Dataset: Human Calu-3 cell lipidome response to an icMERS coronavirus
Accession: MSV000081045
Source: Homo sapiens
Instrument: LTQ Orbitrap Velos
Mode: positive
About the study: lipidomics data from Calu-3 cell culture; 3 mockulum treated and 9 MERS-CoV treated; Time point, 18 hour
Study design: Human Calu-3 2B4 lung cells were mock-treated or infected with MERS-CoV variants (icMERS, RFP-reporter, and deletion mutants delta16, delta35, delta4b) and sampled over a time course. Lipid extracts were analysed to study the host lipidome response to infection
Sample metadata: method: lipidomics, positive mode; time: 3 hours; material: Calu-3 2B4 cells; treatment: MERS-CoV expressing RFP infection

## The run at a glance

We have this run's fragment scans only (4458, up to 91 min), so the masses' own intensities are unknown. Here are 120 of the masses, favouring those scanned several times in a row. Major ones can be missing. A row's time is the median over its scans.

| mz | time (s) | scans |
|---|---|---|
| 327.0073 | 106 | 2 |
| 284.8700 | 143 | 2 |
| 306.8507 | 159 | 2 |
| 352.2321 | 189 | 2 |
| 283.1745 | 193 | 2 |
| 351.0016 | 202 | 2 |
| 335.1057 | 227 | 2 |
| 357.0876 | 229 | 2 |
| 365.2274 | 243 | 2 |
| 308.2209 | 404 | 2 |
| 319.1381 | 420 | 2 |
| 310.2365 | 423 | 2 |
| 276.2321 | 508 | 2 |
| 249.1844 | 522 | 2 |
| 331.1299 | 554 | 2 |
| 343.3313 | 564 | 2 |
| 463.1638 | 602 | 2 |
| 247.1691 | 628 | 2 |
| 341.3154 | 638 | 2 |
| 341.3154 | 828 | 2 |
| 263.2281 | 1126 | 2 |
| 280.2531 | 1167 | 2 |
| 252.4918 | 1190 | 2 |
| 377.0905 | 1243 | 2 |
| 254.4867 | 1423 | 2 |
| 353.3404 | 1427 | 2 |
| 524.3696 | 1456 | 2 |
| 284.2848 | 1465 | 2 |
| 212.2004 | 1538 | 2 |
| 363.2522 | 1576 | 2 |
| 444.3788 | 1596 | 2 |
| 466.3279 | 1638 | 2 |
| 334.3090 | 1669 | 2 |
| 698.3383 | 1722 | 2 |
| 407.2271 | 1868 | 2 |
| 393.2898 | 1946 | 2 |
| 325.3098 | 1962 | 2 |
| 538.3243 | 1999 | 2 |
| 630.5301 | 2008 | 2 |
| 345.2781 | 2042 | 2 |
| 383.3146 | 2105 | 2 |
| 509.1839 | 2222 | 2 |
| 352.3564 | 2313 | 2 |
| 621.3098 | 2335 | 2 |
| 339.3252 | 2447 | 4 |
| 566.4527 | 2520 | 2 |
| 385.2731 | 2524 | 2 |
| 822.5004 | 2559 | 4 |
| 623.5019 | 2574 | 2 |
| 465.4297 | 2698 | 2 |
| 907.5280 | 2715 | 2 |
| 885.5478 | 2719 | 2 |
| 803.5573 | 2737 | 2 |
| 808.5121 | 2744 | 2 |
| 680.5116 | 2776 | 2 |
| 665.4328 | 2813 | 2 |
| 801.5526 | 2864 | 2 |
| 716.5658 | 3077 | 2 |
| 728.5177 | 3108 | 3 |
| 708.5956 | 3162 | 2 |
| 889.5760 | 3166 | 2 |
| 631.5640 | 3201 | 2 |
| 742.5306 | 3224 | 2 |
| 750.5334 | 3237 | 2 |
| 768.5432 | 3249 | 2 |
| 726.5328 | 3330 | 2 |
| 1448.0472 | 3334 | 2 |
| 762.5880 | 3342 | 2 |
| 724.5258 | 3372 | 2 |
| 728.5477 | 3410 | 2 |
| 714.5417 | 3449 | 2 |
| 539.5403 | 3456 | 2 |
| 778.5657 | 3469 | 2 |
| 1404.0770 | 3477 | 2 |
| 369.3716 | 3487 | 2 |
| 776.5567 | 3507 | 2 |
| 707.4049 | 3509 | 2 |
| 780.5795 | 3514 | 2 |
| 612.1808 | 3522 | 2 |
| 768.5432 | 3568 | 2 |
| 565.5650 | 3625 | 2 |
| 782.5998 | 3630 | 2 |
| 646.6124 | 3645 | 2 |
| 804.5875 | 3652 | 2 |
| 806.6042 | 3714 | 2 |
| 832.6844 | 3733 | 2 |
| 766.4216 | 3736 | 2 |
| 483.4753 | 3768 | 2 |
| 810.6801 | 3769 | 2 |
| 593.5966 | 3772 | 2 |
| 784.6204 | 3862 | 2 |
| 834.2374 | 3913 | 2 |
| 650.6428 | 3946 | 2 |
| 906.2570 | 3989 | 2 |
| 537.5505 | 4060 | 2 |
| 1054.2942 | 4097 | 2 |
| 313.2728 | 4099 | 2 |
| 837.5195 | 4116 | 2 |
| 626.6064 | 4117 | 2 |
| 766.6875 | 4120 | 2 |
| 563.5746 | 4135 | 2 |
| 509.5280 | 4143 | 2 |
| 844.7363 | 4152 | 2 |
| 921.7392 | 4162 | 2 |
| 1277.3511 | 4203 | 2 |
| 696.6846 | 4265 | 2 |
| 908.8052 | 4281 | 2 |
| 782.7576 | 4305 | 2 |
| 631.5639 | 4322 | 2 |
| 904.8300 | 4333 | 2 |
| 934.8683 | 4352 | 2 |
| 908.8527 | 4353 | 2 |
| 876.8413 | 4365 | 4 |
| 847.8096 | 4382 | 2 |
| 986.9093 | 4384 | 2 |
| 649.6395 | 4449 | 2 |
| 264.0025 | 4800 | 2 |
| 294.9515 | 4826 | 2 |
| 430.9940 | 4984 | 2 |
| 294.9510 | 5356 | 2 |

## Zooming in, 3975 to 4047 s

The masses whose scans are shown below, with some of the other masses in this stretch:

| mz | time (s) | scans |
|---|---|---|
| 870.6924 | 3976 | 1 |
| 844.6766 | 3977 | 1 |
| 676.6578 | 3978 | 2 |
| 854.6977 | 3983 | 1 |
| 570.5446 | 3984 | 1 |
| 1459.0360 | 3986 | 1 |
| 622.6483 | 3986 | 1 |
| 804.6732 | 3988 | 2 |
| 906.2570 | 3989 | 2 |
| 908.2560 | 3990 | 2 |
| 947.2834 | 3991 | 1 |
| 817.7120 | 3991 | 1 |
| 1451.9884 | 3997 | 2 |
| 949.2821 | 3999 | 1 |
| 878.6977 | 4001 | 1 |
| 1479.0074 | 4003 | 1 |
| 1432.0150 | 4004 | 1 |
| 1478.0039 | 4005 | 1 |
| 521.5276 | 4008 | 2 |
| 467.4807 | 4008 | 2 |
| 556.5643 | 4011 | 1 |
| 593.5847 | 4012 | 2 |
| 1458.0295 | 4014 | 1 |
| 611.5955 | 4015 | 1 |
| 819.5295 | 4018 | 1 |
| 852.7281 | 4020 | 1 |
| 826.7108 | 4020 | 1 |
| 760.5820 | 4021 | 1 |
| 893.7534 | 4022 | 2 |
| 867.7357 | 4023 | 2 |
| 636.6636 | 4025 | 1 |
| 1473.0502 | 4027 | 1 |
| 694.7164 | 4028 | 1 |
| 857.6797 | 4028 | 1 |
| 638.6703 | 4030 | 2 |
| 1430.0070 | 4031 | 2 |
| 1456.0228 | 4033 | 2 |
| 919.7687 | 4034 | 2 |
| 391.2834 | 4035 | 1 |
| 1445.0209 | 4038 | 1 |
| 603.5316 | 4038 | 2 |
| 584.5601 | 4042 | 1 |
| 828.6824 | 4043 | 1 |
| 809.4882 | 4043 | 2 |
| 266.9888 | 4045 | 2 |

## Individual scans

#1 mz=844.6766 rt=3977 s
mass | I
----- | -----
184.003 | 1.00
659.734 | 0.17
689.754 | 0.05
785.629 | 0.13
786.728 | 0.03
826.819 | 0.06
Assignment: Ion formula probably C48H95NO8P+.

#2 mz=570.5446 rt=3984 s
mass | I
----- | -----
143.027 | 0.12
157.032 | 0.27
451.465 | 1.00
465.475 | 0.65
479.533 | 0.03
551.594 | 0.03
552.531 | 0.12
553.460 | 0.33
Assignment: Ion formula probably C35H72NO4+. This scan alone may not settle the call. Much of the strong signal is not assigned to this ion.

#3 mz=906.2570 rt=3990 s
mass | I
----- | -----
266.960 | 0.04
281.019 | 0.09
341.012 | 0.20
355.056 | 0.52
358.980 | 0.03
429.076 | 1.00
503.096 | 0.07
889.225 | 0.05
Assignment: Reads as siloxane background ion. This scan alone may not settle the call. (p = 0.93)

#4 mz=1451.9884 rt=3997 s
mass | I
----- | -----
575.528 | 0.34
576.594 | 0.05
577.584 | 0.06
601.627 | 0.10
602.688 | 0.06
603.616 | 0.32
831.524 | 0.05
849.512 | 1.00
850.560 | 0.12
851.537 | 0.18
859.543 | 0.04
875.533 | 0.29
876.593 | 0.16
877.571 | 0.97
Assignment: Ion formula probably C79H146NaO17P2+. This scan alone may not settle the call. Much of the strong signal is not assigned to this ion.

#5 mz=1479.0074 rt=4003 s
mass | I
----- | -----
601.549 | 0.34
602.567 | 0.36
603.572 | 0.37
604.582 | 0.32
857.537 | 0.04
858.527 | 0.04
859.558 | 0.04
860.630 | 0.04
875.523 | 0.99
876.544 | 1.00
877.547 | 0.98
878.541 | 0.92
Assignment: Ion formula probably C81H148NaO17P2+. What was isolated is the M+1 isotope of that ion.

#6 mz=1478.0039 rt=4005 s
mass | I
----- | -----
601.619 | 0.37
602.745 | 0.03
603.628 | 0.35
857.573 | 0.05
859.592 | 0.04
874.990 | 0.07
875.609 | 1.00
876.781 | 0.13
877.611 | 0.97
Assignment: Ion formula probably C81H148NaO17P2+. This scan alone may not settle the call. Much of the strong signal is not assigned to this ion.

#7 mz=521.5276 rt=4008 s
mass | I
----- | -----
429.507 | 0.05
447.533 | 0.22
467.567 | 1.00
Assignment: Reads as inorganic or metal-containing ion. This scan alone may not settle the call. (p = 0.78)

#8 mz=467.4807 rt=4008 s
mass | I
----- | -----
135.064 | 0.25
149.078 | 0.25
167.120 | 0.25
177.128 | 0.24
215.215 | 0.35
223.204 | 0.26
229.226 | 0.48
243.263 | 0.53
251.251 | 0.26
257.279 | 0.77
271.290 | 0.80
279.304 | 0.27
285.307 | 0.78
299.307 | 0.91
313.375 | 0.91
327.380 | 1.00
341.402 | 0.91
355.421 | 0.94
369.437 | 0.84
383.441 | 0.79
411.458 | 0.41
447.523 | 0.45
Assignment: Ion formula probably C31H63O2+. This scan alone may not settle the call. Much of the strong signal is not assigned to this ion.

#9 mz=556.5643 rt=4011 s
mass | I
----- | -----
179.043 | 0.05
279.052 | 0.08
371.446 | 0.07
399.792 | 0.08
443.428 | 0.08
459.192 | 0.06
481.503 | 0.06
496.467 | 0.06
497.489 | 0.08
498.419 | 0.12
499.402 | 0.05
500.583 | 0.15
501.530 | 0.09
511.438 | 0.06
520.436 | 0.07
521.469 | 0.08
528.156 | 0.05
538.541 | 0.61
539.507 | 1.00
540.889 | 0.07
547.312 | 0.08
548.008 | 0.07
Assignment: Ion formula probably C35H74NO3+. This scan alone may not settle the call.

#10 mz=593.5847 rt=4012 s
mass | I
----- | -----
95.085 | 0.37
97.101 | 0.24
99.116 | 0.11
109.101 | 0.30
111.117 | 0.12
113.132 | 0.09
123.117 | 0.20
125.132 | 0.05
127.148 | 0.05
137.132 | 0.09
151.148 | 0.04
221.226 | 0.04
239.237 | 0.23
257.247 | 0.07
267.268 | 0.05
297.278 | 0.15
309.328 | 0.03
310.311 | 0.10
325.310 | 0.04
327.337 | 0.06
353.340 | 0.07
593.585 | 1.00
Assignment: Ion formula probably C39H77O3+. This scan alone may not settle the call. (p = 0.71).
Peaks: 95.085 = C7H11+; 97.101 = C7H13+; 99.116 = C7H15+; 109.101 = C8H13+; 111.117 = C8H15+; 113.132 = C8H17+; 123.117 = C9H15+; 125.132 = C9H17+; 127.148 = C9H19+; 137.132 = C10H17+; 151.148 = C11H19+; 221.226 = C16H29+; 239.237 = C16H31O+; 257.247 = C16H33O2+; 267.268 = C18H35O+; 297.278 = C19H37O2+; 325.310 = C21H41O2+; 353.340 = C23H45O2+; 593.585 = C39H77O3+ (precursor)

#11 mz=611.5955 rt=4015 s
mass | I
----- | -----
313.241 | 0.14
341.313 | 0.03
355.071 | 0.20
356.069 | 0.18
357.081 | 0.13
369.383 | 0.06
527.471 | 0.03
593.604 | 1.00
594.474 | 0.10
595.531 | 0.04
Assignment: Ion formula C39H79O4+; adduct and structure open. This scan alone may not settle the call. Much of the strong signal is not assigned to this ion.

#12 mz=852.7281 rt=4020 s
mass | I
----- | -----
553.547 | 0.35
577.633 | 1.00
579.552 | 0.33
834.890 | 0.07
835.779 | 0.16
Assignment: Ion formula probably C51H98NO8+. This scan alone may not settle the call.

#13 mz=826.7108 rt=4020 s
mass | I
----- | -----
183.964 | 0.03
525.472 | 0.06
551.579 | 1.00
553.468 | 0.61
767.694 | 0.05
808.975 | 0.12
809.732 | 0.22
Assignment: Ion formula C49H96NO8+; adduct and structure open. This scan alone may not settle the call.

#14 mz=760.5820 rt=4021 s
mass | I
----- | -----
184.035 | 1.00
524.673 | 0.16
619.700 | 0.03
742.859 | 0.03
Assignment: Ion formula probably C42H83NO8P+. This scan alone may not settle the call. (p = 0.82).
Peaks: 184.035 = C8H8O5+•

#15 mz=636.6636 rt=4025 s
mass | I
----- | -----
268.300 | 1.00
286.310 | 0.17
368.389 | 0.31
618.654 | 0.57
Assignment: [M+H]+ of C42H85NO2; a weak lead is N-[(2S,3R)-3-hydroxyoctadecan-2-yl]tetracosanamide, CCCCCCCCCCCCCCCCCCCCCCCC(=O)NC(C)C(O)CCCCCCCCCCCCCCC or something close to it. (p = 0.53).
Peaks: 268.300 = C18H38N+; 286.310 = C18H40NO+; 368.389 = C24H50NO+; 618.654 = C42H84NO+ (H2O lost)

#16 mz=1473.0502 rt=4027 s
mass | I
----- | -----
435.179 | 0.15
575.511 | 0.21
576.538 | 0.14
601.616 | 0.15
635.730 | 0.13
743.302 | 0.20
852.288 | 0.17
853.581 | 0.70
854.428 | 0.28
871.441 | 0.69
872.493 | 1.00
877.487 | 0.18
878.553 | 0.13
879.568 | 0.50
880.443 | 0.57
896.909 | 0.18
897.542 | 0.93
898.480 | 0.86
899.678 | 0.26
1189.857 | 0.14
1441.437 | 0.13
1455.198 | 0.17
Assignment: Ion formula probably C81H152NO17P2+. Much of the strong signal is not assigned to this ion.

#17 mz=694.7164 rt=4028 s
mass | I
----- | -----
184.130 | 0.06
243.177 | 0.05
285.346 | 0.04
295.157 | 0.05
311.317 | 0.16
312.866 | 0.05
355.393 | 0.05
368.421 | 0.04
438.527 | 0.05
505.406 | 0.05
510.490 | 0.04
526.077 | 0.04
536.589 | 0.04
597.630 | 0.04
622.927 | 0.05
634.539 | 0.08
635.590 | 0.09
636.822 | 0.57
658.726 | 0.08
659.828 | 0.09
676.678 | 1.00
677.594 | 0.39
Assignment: Reads as inorganic or metal-containing ion. (p = 0.65)

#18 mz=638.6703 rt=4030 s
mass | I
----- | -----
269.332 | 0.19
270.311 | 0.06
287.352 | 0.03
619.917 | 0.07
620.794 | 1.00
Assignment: Ion formula C42H86NO2+; adduct and structure open. What was isolated is the M+2 isotope of that ion.

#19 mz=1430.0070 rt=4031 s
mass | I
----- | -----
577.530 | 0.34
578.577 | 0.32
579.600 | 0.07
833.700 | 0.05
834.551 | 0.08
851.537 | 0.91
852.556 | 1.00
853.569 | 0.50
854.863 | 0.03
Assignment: Ion formula probably C79H147O17P2+. This ion alone may not settle the call. Much of the strong signal is not assigned to this ion.

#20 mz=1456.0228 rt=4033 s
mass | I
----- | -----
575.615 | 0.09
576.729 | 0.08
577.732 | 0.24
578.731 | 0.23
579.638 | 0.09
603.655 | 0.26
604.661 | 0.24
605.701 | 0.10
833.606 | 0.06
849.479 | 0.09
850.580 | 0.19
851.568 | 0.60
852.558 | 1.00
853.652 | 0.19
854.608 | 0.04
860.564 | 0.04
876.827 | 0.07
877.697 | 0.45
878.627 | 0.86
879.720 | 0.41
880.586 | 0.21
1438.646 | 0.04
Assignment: Ion formula probably C81H149O17P2+. This ion alone may not settle the call. Much of the strong signal is not assigned to this ion.

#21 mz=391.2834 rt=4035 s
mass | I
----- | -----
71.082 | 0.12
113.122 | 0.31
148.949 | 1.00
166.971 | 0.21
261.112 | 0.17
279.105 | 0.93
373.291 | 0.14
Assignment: Ion formula probably C24H39O4+. This scan alone may not settle the call. Much of the strong signal is not assigned to this ion.

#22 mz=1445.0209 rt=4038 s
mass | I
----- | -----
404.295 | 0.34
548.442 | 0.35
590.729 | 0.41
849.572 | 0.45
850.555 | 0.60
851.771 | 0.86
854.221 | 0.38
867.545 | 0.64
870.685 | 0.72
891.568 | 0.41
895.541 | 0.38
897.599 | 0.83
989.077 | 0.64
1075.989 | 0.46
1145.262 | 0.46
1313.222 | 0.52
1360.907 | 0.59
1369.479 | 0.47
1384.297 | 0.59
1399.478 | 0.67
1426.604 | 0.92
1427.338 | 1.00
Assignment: Ion formula probably C77H149NNaO17P2+. This ion alone may not settle the call. Much of the strong signal is not assigned to this ion.

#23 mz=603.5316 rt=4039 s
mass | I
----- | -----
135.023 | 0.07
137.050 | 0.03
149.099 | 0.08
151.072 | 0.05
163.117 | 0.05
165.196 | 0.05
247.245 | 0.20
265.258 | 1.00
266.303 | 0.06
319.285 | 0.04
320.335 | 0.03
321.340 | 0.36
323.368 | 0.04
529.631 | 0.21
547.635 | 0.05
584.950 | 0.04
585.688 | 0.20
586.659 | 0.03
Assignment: Ion formula C39H71O4+; adduct and structure open. This scan alone may not settle the call.

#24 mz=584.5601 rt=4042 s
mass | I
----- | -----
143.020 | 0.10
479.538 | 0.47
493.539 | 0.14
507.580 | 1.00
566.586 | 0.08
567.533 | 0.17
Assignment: Ion formula probably C36H74NO4+. Much of the strong signal is not assigned to this ion.

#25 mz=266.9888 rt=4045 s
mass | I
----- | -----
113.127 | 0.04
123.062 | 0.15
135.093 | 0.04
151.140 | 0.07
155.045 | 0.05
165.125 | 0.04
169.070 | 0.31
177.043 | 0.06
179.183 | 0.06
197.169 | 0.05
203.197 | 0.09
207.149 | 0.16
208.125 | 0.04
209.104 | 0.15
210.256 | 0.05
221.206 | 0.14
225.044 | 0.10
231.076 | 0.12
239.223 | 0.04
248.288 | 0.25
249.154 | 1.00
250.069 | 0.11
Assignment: Reads as inorganic or metal-containing ion. This scan alone may not settle the call. (p = 0.78)

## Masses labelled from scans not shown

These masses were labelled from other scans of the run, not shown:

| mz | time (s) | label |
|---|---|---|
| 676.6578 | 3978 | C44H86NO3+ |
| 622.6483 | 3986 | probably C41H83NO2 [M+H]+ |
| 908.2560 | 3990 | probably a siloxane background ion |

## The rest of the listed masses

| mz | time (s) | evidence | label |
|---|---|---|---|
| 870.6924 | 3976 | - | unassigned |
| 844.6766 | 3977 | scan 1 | tentatively C48H95NO8P+ |
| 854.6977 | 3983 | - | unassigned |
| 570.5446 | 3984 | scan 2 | tentatively C35H72NO4+ (the spectrum may be mixed) |
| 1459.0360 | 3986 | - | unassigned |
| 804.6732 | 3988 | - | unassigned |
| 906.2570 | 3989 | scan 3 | probably a siloxane background ion |
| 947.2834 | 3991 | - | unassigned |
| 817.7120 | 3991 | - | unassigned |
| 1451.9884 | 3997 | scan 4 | tentatively C79H146NaO17P2+ (the spectrum may be mixed) |
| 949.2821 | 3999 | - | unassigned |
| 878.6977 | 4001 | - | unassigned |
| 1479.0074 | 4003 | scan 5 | perhaps an isotope peak of C81H148NaO17P2+ |
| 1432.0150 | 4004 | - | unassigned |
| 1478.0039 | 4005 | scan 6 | tentatively C81H148NaO17P2+ (the spectrum may be mixed) |
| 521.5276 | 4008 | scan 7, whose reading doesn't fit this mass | unassigned |
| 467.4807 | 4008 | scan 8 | tentatively C31H63O2+ (the spectrum may be mixed) |
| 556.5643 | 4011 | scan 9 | tentatively C35H74NO3+ |
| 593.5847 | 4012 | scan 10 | tentatively C39H77O3+ |
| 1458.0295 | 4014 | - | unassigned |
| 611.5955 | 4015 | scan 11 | probably C39H79O4+ (the spectrum may be mixed) |
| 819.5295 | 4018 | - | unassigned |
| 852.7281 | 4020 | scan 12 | tentatively C51H98NO8+ |
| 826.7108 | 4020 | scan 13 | probably C49H96NO8+ |
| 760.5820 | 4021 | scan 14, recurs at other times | tentatively C42H83NO8P+ (perhaps background, or a peak's tail) |
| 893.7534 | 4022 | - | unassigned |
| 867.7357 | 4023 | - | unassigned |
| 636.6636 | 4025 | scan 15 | tentatively N-[(2S,3R)-3-hydroxyoctadecan-2-yl]tetracosanamide or an isomer, C42H85NO2 [M+H]+ |
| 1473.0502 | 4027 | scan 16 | tentatively C81H152NO17P2+ (the spectrum may be mixed) |
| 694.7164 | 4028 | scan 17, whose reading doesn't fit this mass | unassigned |
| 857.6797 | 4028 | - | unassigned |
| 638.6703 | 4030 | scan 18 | perhaps an isotope peak of C42H86NO2+ |
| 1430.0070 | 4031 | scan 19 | tentatively C79H147O17P2+ (the spectrum may be mixed) |
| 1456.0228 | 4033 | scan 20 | tentatively C81H149O17P2+ (the spectrum may be mixed) |
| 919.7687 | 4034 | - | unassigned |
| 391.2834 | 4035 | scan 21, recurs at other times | tentatively C24H39O4+ (the spectrum may be mixed) (perhaps background, or a peak's tail) |
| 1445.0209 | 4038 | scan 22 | tentatively C77H149NNaO17P2+ (the spectrum may be mixed) |
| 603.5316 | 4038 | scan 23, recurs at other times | probably C39H71O4+ (perhaps background, or a peak's tail) |
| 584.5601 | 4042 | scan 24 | tentatively C36H74NO4+ (the spectrum may be mixed) |
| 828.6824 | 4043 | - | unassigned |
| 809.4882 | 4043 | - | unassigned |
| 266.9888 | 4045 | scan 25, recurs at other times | probably an inorganic or metal-containing ion (perhaps background, or a peak's tail) |